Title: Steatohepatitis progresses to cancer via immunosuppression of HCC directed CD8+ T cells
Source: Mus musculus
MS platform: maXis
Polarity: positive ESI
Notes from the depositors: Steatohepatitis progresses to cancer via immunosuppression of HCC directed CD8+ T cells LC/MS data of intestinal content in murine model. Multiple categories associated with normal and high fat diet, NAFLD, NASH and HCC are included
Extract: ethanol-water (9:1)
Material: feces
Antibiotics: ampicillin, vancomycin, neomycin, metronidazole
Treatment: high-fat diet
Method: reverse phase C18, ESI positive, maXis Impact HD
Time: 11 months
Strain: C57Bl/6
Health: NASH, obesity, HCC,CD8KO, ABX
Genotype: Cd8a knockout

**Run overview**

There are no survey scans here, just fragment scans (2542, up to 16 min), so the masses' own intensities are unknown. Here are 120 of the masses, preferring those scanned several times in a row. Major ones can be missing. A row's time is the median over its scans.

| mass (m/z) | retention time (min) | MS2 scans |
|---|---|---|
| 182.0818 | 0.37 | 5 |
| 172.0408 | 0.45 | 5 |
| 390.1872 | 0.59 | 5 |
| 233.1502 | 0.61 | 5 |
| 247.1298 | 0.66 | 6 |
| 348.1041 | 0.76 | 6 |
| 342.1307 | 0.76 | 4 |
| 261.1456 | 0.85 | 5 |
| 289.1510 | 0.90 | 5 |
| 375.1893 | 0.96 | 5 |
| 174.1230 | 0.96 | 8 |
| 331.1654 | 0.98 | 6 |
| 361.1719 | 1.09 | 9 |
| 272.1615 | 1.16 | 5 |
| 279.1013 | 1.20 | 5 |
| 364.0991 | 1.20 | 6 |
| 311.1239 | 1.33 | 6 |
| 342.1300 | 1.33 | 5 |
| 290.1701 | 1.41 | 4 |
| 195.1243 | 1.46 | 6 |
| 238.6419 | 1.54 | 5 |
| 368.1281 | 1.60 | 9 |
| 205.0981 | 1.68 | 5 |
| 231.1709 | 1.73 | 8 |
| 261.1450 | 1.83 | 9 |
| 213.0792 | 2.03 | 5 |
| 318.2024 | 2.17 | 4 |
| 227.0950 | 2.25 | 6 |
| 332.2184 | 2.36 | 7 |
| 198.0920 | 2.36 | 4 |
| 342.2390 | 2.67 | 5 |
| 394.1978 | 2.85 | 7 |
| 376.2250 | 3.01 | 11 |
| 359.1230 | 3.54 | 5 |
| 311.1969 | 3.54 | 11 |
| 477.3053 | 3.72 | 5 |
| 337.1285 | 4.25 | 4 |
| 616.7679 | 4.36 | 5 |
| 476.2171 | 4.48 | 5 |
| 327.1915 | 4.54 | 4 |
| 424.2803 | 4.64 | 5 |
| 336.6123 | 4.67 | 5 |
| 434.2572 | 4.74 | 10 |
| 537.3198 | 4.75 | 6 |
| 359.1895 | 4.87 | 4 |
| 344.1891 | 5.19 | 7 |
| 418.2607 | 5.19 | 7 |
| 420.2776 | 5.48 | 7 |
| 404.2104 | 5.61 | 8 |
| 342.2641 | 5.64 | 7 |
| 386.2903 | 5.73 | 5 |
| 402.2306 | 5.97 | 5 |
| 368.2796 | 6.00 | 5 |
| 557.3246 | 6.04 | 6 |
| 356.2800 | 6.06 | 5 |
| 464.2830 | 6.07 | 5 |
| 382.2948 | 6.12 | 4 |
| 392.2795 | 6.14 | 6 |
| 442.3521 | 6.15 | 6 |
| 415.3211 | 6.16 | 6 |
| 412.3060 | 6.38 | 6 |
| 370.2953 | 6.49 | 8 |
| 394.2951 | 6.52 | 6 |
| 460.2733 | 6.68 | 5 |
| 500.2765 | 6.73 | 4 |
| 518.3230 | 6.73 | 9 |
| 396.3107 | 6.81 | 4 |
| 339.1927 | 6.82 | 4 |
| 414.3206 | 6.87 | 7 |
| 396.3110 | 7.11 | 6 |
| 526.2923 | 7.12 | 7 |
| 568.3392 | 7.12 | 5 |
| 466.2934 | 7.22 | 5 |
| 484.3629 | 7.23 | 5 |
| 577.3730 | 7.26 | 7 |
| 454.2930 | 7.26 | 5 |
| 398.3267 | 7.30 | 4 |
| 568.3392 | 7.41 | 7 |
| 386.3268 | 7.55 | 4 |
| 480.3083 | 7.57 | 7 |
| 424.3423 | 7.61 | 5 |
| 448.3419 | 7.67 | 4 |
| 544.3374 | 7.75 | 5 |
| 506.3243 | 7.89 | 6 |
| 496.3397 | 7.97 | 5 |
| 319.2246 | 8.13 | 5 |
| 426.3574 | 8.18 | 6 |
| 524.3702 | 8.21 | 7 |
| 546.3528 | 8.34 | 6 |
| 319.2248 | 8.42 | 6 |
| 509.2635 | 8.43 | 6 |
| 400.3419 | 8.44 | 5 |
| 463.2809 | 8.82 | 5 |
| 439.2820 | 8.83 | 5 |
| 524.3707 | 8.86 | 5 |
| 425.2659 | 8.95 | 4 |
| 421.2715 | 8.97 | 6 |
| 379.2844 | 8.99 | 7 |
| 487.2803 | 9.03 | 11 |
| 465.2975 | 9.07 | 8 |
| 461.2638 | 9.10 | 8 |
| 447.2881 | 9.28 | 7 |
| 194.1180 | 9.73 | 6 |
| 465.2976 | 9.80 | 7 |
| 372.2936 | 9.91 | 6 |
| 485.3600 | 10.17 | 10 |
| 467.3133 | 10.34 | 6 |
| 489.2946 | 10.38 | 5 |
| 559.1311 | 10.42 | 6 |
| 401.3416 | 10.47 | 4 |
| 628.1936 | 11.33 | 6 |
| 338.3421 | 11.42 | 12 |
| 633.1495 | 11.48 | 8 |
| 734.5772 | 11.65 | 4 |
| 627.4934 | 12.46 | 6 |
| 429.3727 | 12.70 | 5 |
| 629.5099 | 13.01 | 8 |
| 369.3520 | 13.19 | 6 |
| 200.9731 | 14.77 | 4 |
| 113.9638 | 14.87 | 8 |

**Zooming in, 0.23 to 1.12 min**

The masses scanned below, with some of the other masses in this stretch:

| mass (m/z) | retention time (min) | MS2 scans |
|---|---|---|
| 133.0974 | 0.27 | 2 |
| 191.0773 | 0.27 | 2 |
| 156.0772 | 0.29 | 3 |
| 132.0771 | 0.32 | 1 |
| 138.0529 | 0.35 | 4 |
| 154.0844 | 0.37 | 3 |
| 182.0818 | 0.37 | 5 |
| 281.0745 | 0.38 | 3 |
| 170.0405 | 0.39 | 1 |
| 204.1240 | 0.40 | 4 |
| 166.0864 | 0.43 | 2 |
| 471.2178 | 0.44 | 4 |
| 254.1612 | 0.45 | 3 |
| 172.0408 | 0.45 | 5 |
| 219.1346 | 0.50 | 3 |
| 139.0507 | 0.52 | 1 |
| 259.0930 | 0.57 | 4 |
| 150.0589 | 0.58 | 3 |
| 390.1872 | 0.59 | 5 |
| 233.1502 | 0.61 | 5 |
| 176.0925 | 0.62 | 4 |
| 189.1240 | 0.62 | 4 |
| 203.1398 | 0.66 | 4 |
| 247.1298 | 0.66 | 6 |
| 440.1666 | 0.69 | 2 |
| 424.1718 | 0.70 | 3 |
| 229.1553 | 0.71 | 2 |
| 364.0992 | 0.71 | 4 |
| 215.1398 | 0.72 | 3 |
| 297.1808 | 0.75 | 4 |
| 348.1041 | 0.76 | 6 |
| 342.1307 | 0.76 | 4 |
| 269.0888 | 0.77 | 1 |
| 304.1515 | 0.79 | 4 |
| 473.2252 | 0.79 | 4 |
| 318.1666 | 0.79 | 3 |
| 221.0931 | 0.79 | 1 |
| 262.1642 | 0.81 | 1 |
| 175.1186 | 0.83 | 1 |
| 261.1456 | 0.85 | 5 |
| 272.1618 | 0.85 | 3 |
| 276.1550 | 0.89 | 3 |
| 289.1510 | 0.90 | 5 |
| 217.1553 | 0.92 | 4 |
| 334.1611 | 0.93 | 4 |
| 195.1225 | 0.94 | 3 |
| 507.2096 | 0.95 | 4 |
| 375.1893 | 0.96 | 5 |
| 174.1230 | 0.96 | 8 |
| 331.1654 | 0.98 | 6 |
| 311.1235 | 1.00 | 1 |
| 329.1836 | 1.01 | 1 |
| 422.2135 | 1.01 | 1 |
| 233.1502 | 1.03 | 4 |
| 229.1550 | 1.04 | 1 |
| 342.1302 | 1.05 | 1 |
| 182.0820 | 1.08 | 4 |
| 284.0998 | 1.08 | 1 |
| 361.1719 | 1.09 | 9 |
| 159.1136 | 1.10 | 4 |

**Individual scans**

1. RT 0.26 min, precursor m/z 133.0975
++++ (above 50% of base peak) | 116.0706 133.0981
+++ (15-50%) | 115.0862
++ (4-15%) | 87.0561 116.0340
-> Tentatively Ornithine, NCCCC(N)C(=O)O (C5H12N2O2, [M+H]+). Confidence 0.50. Likely class: Carboxylic acids and derivatives.
Peak formulas, by exact mass: 87.0561 C3H7N2O+; 115.0862 C5H11N2O+; 116.0706 C5H10NO2+; 133.0981 precursor
Possible structures for C5H12N2O2 [M+H]+ (probability): Ornithine, NCCCC(N)C(=O)O (50%); none of these (50%)

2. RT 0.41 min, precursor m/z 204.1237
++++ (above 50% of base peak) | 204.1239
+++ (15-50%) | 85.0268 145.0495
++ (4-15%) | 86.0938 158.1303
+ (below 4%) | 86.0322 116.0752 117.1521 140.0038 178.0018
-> The ion is C9H18NO4+. Confidence 0.99.
Peak formulas, by exact mass: 85.0268 C4H5O2+; 145.0495 C6H9O4+; 204.1239 precursor

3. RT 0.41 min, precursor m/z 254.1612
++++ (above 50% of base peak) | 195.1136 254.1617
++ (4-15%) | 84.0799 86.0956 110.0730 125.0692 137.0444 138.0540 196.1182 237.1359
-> Ion formula probably C11H20N5O2+. Confidence 0.58.
Peak formulas, by exact mass: 84.0799 C5H10N+; 86.0956 C5H12N+; 137.0444 C5H5N4O+; 138.0540 C7H8NO2+; 195.1136 C10H15N2O2+; 237.1359 C11H17N4O2+; 254.1617 precursor
Possible structures for C11H19N5O2 [M+H]+ (probability): Verpacamide A, NC(N)=NCCCC1NC(=O)C2CCCN2C1=O (38%); none of these (62%)

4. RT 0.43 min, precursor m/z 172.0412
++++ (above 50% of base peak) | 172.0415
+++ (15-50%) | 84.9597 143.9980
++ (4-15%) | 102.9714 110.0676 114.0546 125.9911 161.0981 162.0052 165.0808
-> The ion is C5H11NNaO2S+. Another ion of the same compound would help confirm this.

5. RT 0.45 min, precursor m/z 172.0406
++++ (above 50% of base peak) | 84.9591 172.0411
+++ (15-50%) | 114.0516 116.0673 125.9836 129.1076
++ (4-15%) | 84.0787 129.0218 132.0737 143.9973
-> The ion is C5H11NNaO2S+. Another ion of the same compound would help confirm this.

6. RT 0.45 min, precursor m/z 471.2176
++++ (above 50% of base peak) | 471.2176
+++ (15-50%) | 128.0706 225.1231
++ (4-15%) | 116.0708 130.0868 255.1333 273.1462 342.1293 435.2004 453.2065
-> Ion formula probably C18H35N2O12+. Confidence 0.84.
Peak formulas, by exact mass: 116.0708 C5H10NO2+; 128.0706 C6H10NO2+; 130.0868 C6H12NO2+; 225.1231 C11H17N2O3+; 255.1333 C12H19N2O4+; 435.2004 C18H31N2O10+; 453.2065 C18H33N2O11+; 471.2176 precursor

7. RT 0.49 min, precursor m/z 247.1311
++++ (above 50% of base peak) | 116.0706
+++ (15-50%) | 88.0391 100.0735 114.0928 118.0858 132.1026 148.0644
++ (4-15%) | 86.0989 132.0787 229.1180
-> Ion formula probably C10H19N2O5+. This scan alone may not settle the call. Confidence 0.86.
Peak formulas, by exact mass: 88.0391 C3H6NO2+; 114.0928 C6H12NO+; 116.0706 C5H10NO2+; 118.0858 C5H12NO2+; 132.1026 C6H14NO2+; 229.1180 C10H17N2O4+
Possible structures for C10H18N2O5 [M+H]+ (probability): 2-amino-5-[[(1S)-1-carboxybutyl]amino]-5-oxopentanoic acid, CCCC(NC(=O)CCC(N)C(=O)O)C(=O)O (5%); gamma-glutamylvaline, CC(C)C(NC(=O)CCC(N)C(=O)O)C(=O)O (4%); H-glu-val-oh, CC(C)C(NC(=O)C(N)CCC(=O)O)C(=O)O (3%); none of these (88%)

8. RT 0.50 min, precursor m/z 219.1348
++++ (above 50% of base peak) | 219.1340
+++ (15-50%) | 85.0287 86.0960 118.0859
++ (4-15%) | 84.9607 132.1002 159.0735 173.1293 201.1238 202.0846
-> Ion formula probably C9H19N2O4+. Confidence 0.82. Likely class: Carboxylic acids and derivatives.
Peak formulas, by exact mass: 85.0287 C4H5O2+; 86.0960 C5H12N+; 118.0859 C5H12NO2+; 132.1002 C6H14NO2+; 173.1293 C8H17N2O2+; 201.1238 C9H17N2O3+; 219.1340 precursor
Possible structures for C9H18N2O4 [M+H]+ (probability): Serylleucine, CC(C)CC(NC(=O)C(N)CO)C(=O)O (14%); 2-(2-aminohexanoylamino)-3-hydroxypropanoic acid, CCCCC(N)C(=O)NC(CO)C(=O)O (3%); none of these (83%)

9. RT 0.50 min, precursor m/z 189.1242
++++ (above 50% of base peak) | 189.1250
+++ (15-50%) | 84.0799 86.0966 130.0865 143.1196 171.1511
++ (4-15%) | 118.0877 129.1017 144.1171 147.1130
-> Ion C8H17N2O3+, likely [M+H]+ of C8H16N2O3; structure open.

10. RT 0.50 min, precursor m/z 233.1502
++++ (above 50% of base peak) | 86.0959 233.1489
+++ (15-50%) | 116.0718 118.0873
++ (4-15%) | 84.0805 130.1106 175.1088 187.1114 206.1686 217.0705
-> Ion formula probably C10H21N2O4+. Confidence 0.60.
Peak formulas, by exact mass: 84.0805 C5H10N+; 86.0959 C5H12N+; 116.0718 C5H10NO2+; 118.0873 C5H12NO2+; 175.1088 C7H15N2O3+; 233.1489 precursor

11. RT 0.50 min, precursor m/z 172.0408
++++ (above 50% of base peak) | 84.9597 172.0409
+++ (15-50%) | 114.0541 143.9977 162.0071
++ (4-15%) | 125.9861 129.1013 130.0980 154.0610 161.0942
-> The ion is C5H11NNaO2S+. Another ion of the same compound would help confirm this.

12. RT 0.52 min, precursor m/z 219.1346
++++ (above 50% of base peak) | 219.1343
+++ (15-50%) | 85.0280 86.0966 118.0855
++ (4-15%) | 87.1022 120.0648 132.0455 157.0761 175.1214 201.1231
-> Ion formula probably C9H19N2O4+. Confidence 0.60. Likely class: Carboxylic acids and derivatives.
Peak formulas, by exact mass: 85.0280 C4H5O2+; 86.0966 C5H12N+; 118.0855 C5H12NO2+; 120.0648 C4H10NO3+; 201.1231 C9H17N2O3+; 219.1343 precursor

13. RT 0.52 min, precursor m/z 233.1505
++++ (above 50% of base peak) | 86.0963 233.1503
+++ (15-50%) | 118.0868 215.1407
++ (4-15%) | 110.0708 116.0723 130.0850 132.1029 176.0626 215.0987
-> Ion formula probably C10H21N2O4+. Confidence 0.58. Likely class: Carboxylic acids and derivatives.
Peak formulas, by exact mass: 86.0963 C5H12N+; 116.0723 C5H10NO2+; 118.0868 C5H12NO2+; 130.0850 C6H12NO2+; 132.1029 C6H14NO2+; 215.1407 C10H19N2O3+; 233.1503 precursor

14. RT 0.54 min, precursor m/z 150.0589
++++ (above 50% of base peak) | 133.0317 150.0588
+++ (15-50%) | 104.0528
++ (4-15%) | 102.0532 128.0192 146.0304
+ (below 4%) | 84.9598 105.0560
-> [M+H]+ of C5H11NO2S, probably Methionine, CSCCC(N)C(=O)O. Confidence 0.89. Likely class: Carboxylic acids and derivatives.
Peak formulas, by exact mass: 102.0532 C4H8NO2+; 104.0528 C4H10NS+; 133.0317 C5H9O2S+; 150.0588 precursor
Possible structures for C5H11NO2S [M+H]+ (probability): Methionine, CSCCC(N)C(=O)O (89%); none of these (11%)

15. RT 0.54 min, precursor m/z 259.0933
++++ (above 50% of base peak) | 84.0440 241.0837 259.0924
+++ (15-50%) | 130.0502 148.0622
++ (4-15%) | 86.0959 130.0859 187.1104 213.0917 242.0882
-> The ion is C10H15N2O6+. Confidence 0.96. Likely class: Carboxylic acids and derivatives. This scan alone may not settle the call.
Peak formulas, by exact mass: 84.0440 C4H6NO+; 86.0959 C5H12N+; 130.0502 C5H8NO3+; 130.0859 C6H12NO2+; 241.0837 C10H13N2O5+; 259.0924 precursor

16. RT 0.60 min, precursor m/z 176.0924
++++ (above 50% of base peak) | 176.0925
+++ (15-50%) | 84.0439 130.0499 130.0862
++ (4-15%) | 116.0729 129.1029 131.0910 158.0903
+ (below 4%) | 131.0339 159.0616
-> Tentatively Poly(gamma-ethyl L-glutamate), CCOC(=O)CCC(N)C(=O)O (C7H13NO4, [M+H]+). Confidence 0.65. Likely class: Carboxylic acids and derivatives.
Peak formulas, by exact mass: 84.0439 C4H6NO+; 130.0499 C5H8NO3+; 130.0862 C6H12NO2+; 131.0339 C5H7O4+; 176.0925 precursor
Possible structures for C7H13NO4 [M+H]+ (probability): Poly(gamma-ethyl L-glutamate), CCOC(=O)CCC(N)C(=O)O (65%); none of these (35%)

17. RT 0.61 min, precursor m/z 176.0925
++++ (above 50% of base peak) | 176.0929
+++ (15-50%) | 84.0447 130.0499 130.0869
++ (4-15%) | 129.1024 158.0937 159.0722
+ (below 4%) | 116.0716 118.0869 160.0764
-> Tentatively Poly(gamma-ethyl L-glutamate), CCOC(=O)CCC(N)C(=O)O (C7H13NO4, [M+H]+). Confidence 0.67. Likely class: Carboxylic acids and derivatives.
Peak formulas, by exact mass: 84.0447 C4H6NO+; 116.0716 C5H10NO2+; 118.0869 C5H12NO2+; 130.0499 C5H8NO3+; 130.0869 C6H12NO2+; 176.0929 precursor
Possible structures for C7H13NO4 [M+H]+ (probability): Poly(gamma-ethyl L-glutamate), CCOC(=O)CCC(N)C(=O)O (67%); none of these (33%)

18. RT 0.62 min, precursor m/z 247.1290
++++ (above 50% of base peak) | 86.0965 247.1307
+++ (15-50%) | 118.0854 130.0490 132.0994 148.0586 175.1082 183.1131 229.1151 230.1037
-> Ion formula probably C10H19N2O5+. Confidence 0.89. Likely class: Carboxylic acids and derivatives.
Peak formulas, by exact mass: 86.0965 C5H12N+; 118.0854 C5H12NO2+; 130.0490 C5H8NO3+; 148.0586 C5H10NO4+; 175.1082 C7H15N2O3+; 183.1131 C9H15N2O2+; 230.1037 C10H16NO5+; 247.1307 precursor

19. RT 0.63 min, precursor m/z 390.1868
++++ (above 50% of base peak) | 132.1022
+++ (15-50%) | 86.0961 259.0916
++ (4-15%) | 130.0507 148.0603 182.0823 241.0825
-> Ion C16H28N3O8+, likely [M+H]+ of C16H27N3O8; structure open. Confidence 0.99.
Peak formulas, by exact mass: 86.0961 C5H12N+; 130.0507 C5H8NO3+; 132.1022 C6H14NO2+; 148.0603 C5H10NO4+; 182.0823 C9H12NO3+; 241.0825 C10H13N2O5+; 259.0916 C10H15N2O6+

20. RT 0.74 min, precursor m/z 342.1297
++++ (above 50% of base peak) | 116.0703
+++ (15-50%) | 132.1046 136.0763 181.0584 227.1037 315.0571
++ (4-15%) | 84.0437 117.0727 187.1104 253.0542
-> Ion formula probably C14H20N3O7+. This scan alone may not settle the call. Confidence 0.69.
Peak formulas, by exact mass: 84.0437 C4H6NO+; 116.0703 C5H10NO2+; 136.0763 C8H10NO+; 227.1037 C10H15N2O4+

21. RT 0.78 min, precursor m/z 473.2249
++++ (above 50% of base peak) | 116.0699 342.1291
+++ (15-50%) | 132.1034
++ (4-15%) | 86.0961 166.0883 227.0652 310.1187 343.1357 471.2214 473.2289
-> Low-mass fragments fit 132.1034 C6H14NO2+, 116.0699 C5H10NO2+, 86.0961 C5H12N+.

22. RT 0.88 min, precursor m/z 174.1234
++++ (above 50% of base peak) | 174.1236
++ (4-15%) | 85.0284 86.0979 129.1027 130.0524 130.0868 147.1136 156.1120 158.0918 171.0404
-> Ion formula probably C7H16N3O2+.

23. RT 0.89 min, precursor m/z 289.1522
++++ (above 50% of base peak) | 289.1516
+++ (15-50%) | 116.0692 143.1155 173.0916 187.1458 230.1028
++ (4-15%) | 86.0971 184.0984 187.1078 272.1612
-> Ion formula probably C11H21N4O5+. This scan alone may not settle the call. Confidence 0.65.
Peak formulas, by exact mass: 86.0971 C5H12N+; 173.0916 C7H13N2O3+; 184.0984 C9H14NO3+; 187.1078 C8H15N2O3+; 187.1458 C9H19N2O2+; 230.1028 C10H16NO5+; 289.1516 precursor

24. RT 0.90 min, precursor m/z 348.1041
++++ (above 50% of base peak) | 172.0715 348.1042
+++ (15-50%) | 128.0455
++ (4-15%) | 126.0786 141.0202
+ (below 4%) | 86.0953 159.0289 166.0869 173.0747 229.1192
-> [M+H]+ of C12H17N3O9; a weak lead is Cc1ncc([N+](=O)[O-])n1CCOC1OC(C(=O)O)C(O)C(O)C1O or something close to it. Confidence 0.52. Likely class: Organooxygen compounds.
Peak formulas, by exact mass: 86.0953 C5H12N+; 128.0455 C4H6N3O2+; 159.0289 C6H7O5+; 166.0869 C9H12NO2+; 172.0715 C6H10N3O3+; 229.1192 C10H17N2O4+; 348.1042 precursor
Possible structures for C12H17N3O9 [M+H]+ (probability): Cc1ncc([N+](=O)[O-])n1CCOC1OC(C(=O)O)C(O)C(O)C1O (43%); none of these (57%)

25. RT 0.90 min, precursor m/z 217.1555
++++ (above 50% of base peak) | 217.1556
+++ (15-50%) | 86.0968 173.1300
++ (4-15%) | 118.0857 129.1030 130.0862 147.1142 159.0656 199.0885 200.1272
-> Ion formula probably C10H21N2O3+. Confidence 0.54.
Peak formulas, by exact mass: 86.0968 C5H12N+; 118.0857 C5H12NO2+; 129.1030 C6H13N2O+; 130.0862 C6H12NO2+; 147.1142 C6H15N2O2+; 173.1300 C8H17N2O2+; 200.1272 C10H18NO3+; 217.1556 precursor

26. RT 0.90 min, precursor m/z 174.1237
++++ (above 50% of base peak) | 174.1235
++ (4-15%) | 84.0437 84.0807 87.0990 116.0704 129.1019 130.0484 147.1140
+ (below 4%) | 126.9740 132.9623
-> Ion formula probably C7H16N3O2+. This scan alone may not settle the call.

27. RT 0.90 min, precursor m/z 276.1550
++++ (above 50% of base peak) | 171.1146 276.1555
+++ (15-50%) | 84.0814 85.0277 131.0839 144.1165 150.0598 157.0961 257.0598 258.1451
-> Ion C11H22N3O5+, likely [M+H]+ of C11H21N3O5; structure open. This scan alone may not settle the call. Confidence 0.74.
Peak formulas, by exact mass: 84.0814 C5H10N+; 85.0277 C4H5O2+; 131.0839 C10H11+; 157.0961 C7H13N2O2+; 258.1451 C11H20N3O4+; 276.1555 precursor

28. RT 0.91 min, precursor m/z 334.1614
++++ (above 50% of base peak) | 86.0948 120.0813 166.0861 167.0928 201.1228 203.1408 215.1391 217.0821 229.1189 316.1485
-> Neutral losses: H2O to 316.1485. Low-mass fragments fit 120.0813 C8H10N+, 86.0948 C5H12N+.

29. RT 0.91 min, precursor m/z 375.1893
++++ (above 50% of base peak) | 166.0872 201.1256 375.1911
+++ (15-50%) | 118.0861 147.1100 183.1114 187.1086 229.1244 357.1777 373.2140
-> Ion formula probably C15H27N4O7+. This scan alone may not settle the call. Confidence 0.55.
Peak formulas, by exact mass: 118.0861 C5H12NO2+; 166.0872 C9H12NO2+; 183.1114 C9H15N2O2+; 187.1086 C8H15N2O3+; 357.1777 C15H25N4O6+; 375.1911 precursor

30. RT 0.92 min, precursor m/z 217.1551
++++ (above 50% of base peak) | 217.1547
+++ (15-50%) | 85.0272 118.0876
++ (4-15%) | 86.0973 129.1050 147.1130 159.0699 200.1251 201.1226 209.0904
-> Ion formula probably C10H21N2O3+. This scan alone may not settle the call.

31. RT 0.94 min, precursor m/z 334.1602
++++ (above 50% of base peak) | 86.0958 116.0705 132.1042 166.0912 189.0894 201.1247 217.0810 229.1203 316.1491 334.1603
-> Ion formula probably C13H24N3O7+. This scan alone may not settle the call. Confidence 0.74.
Peak formulas, by exact mass: 86.0958 C5H12N+; 116.0705 C5H10NO2+; 201.1247 C9H17N2O3+; 217.0810 C8H13N2O5+; 229.1203 C10H17N2O4+; 316.1491 C13H22N3O6+; 334.1603 precursor
Possible structures for C13H23N3O7 [M+H]+ (probability): Val-Glu-Ser, CC(C)C(N)C(=O)NC(CCC(=O)O)C(=O)NC(CO)C(=O)O (9%); Ser-Glu-Val, CC(C)C(NC(=O)C(CCC(=O)O)NC(=O)C(N)CO)C(=O)O (6%); none of these (85%)

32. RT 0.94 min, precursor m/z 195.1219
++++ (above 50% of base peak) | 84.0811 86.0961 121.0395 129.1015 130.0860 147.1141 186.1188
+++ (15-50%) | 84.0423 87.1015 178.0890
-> Low-mass fragments fit 86.0961 C5H12N+, 84.0811 C5H10N+.

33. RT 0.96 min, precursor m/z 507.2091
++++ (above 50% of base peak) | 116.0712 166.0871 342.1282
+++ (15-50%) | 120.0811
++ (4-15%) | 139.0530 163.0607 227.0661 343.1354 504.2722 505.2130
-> Ion C23H31N4O9+, likely [M+H]+ of C23H30N4O9; structure open. Confidence 0.78.
Peak formulas, by exact mass: 116.0712 C5H10NO2+; 120.0811 C8H10N+; 139.0530 C11H7+; 166.0871 C9H12NO2+; 227.0661 C9H11N2O5+; 342.1282 C14H20N3O7+; 343.1354 C16H23O8+

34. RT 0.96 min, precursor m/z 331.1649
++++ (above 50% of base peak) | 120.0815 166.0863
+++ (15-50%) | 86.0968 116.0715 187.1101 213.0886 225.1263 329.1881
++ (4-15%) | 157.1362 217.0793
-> Ion formula probably C18H23N2O4+. Confidence 0.61.
Peak formulas, by exact mass: 86.0968 C5H12N+; 116.0715 C5H10NO2+; 120.0815 C8H10N+; 166.0863 C9H12NO2+; 187.1101 C13H15O+; 225.1263 C16H17O+

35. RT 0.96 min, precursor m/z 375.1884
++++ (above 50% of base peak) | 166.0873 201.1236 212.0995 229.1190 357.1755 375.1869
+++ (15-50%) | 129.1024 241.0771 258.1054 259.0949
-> Ion formula probably C15H27N4O7+. This scan alone may not settle the call. Confidence 0.66.
Peak formulas, by exact mass: 129.1024 C6H13N2O+; 166.0873 C9H12NO2+; 201.1236 C9H17N2O3+; 229.1190 C10H17N2O4+; 241.0771 C5H13N4O7+; 258.1054 C10H16N3O5+; 357.1755 C15H25N4O6+; 375.1869 precursor

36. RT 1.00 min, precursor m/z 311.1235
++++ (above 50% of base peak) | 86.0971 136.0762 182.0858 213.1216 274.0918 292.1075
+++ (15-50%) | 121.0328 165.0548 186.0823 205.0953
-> Low-mass fragments fit 86.0971 C5H12N+.

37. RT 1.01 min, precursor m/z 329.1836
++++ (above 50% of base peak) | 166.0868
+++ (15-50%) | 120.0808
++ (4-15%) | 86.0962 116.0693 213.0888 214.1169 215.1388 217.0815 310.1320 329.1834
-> Ion formula probably C14H25N4O5+. This spectrum alone may not be enough to confirm it. Confidence 0.66.
Peak formulas, by exact mass: 86.0962 C5H12N+; 120.0808 C8H10N+; 166.0868 C9H12NO2+; 214.1169 C9H16N3O3+; 215.1388 C10H19N2O3+; 217.0815 C8H13N2O5+; 329.1834 precursor
Possible structures for C14H24N4O5 [M+H]+ (probability): Asn-Val-Pro, CC(C)C(NC(=O)C(N)CC(N)=O)C(=O)N1CCCC1C(=O)O (29%); none of these (71%)

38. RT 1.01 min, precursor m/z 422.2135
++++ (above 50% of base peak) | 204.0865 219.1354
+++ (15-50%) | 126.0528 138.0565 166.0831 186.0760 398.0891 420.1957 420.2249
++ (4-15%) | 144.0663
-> Ion C17H32N3O9+, likely [M+H]+ of C17H31N3O9; structure open. This scan alone may not settle the call. Confidence 0.78.
Peak formulas, by exact mass: 138.0565 C7H8NO2+; 144.0663 C6H10NO3+; 166.0831 C4H12N3O4+; 186.0760 C8H12NO4+; 204.0865 C8H14NO5+; 219.1354 C9H19N2O4+
Possible structures for C17H31N3O9 [M+H]+ (probability): CC(=O)NC1C(OC(C)C(N)C(=O)NC(C(=O)O)C(C)C)OC(CO)C(O)C1O (in silico) (12%); none of these (88%)

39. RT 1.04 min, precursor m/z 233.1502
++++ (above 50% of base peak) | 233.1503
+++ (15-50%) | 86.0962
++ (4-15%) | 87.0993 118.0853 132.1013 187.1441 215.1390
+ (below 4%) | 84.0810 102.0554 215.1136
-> Ion C10H21N2O4+, likely [M+H]+ of C10H20N2O4; structure open. Confidence 0.84. Likely class: Carboxylic acids and derivatives.
Peak formulas, by exact mass: 84.0810 C5H10N+; 86.0962 C5H12N+; 102.0554 C4H8NO2+; 118.0853 C5H12NO2+; 132.1013 C6H14NO2+; 187.1441 C9H19N2O2+; 215.1390 C10H19N2O3+; 233.1503 precursor

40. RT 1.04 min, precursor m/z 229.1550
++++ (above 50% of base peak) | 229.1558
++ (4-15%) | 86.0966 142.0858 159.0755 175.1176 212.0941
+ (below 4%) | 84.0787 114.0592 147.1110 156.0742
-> Ion formula probably C11H21N2O3+. This scan alone may not settle the call.

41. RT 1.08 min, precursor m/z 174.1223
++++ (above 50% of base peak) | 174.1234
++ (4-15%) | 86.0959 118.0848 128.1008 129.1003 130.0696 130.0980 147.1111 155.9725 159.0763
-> Neutral losses: HCN to 147.1111, CH3NO to 129.1003. Low-mass fragments fit 147.1111 C6H15N2O2+, 118.0848 C5H12NO2+, 86.0959 C5H12N+.

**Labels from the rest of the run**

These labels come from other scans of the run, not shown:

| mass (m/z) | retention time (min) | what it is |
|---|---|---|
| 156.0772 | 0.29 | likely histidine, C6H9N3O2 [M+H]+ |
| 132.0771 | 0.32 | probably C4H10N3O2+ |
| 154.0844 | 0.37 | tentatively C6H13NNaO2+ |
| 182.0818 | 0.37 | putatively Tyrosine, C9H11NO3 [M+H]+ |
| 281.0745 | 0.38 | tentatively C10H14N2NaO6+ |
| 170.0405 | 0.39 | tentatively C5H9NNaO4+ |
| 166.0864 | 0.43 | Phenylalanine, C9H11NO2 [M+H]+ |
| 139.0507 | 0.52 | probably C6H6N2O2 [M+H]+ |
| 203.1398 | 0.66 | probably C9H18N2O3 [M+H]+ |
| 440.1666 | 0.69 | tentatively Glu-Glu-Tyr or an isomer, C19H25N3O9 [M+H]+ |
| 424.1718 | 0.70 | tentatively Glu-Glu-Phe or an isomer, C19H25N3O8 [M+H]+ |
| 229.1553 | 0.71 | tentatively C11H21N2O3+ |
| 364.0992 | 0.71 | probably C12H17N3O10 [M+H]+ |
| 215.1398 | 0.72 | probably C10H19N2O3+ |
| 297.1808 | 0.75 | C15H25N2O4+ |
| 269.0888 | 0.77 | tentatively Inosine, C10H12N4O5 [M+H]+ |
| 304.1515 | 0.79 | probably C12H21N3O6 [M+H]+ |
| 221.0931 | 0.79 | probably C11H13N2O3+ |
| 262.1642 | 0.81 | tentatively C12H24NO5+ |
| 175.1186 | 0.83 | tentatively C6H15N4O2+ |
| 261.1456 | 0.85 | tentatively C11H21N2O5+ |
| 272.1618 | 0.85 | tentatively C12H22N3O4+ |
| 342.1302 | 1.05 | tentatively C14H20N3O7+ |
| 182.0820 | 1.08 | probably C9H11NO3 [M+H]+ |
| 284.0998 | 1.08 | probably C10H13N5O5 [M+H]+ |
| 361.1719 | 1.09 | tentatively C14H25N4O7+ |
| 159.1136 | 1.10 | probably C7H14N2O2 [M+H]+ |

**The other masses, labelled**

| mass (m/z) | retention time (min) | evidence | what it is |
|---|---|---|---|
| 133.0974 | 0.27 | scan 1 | tentatively Ornithine, C5H12N2O2 [M+H]+ |
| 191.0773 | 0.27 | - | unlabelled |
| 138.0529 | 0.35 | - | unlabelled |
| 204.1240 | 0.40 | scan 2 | C9H18NO4+ |
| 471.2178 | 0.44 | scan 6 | tentatively C18H35N2O12+ |
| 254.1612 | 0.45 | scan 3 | tentatively C11H20N5O2+ |
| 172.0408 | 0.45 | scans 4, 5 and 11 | probably C5H11NNaO2S+ |
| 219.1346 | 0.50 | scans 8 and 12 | tentatively C9H19N2O4+ |
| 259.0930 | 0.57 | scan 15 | probably C10H15N2O6+ |
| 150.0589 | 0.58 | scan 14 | likely Methionine, C5H11NO2S [M+H]+ |
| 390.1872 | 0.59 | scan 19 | probably C16H27N3O8 [M+H]+ |
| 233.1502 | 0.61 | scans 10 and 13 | tentatively C10H21N2O4+ |
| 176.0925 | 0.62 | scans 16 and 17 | tentatively Poly(gamma-ethyl L-glutamate), C7H13NO4 [M+H]+ |
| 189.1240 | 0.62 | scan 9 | probably C8H16N2O3 [M+H]+ |
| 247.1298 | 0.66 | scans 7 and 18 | tentatively C10H19N2O5+ |
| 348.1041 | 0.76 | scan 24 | tentatively Cc1ncc([N+](=O)[O-])n1CCOC1OC(C(=O)O)C(O)C(O)C1O or an isomer, C12H17N3O9 [M+H]+ |
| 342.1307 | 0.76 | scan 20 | tentatively C14H20N3O7+ |
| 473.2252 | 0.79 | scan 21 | unlabelled |
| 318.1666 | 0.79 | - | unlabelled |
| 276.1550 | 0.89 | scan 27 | probably C11H21N3O5 [M+H]+ |
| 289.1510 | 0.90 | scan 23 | tentatively C11H21N4O5+ |
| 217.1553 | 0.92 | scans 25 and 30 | tentatively C10H21N2O3+ |
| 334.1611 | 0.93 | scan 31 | tentatively C13H24N3O7+ |
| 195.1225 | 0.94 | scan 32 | unlabelled |
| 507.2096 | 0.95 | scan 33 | probably C23H30N4O9 [M+H]+ |
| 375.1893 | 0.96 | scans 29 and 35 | tentatively C15H27N4O7+ |
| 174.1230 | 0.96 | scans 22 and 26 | tentatively C7H16N3O2+ |
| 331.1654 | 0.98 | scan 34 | tentatively C18H23N2O4+ |
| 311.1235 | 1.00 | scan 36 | unlabelled |
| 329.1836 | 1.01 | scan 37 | tentatively C14H25N4O5+ |
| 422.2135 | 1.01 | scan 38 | probably C17H31N3O9 [M+H]+ |
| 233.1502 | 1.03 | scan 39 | probably C10H20N2O4 [M+H]+ |
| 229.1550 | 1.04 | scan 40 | tentatively C11H21N2O3+ |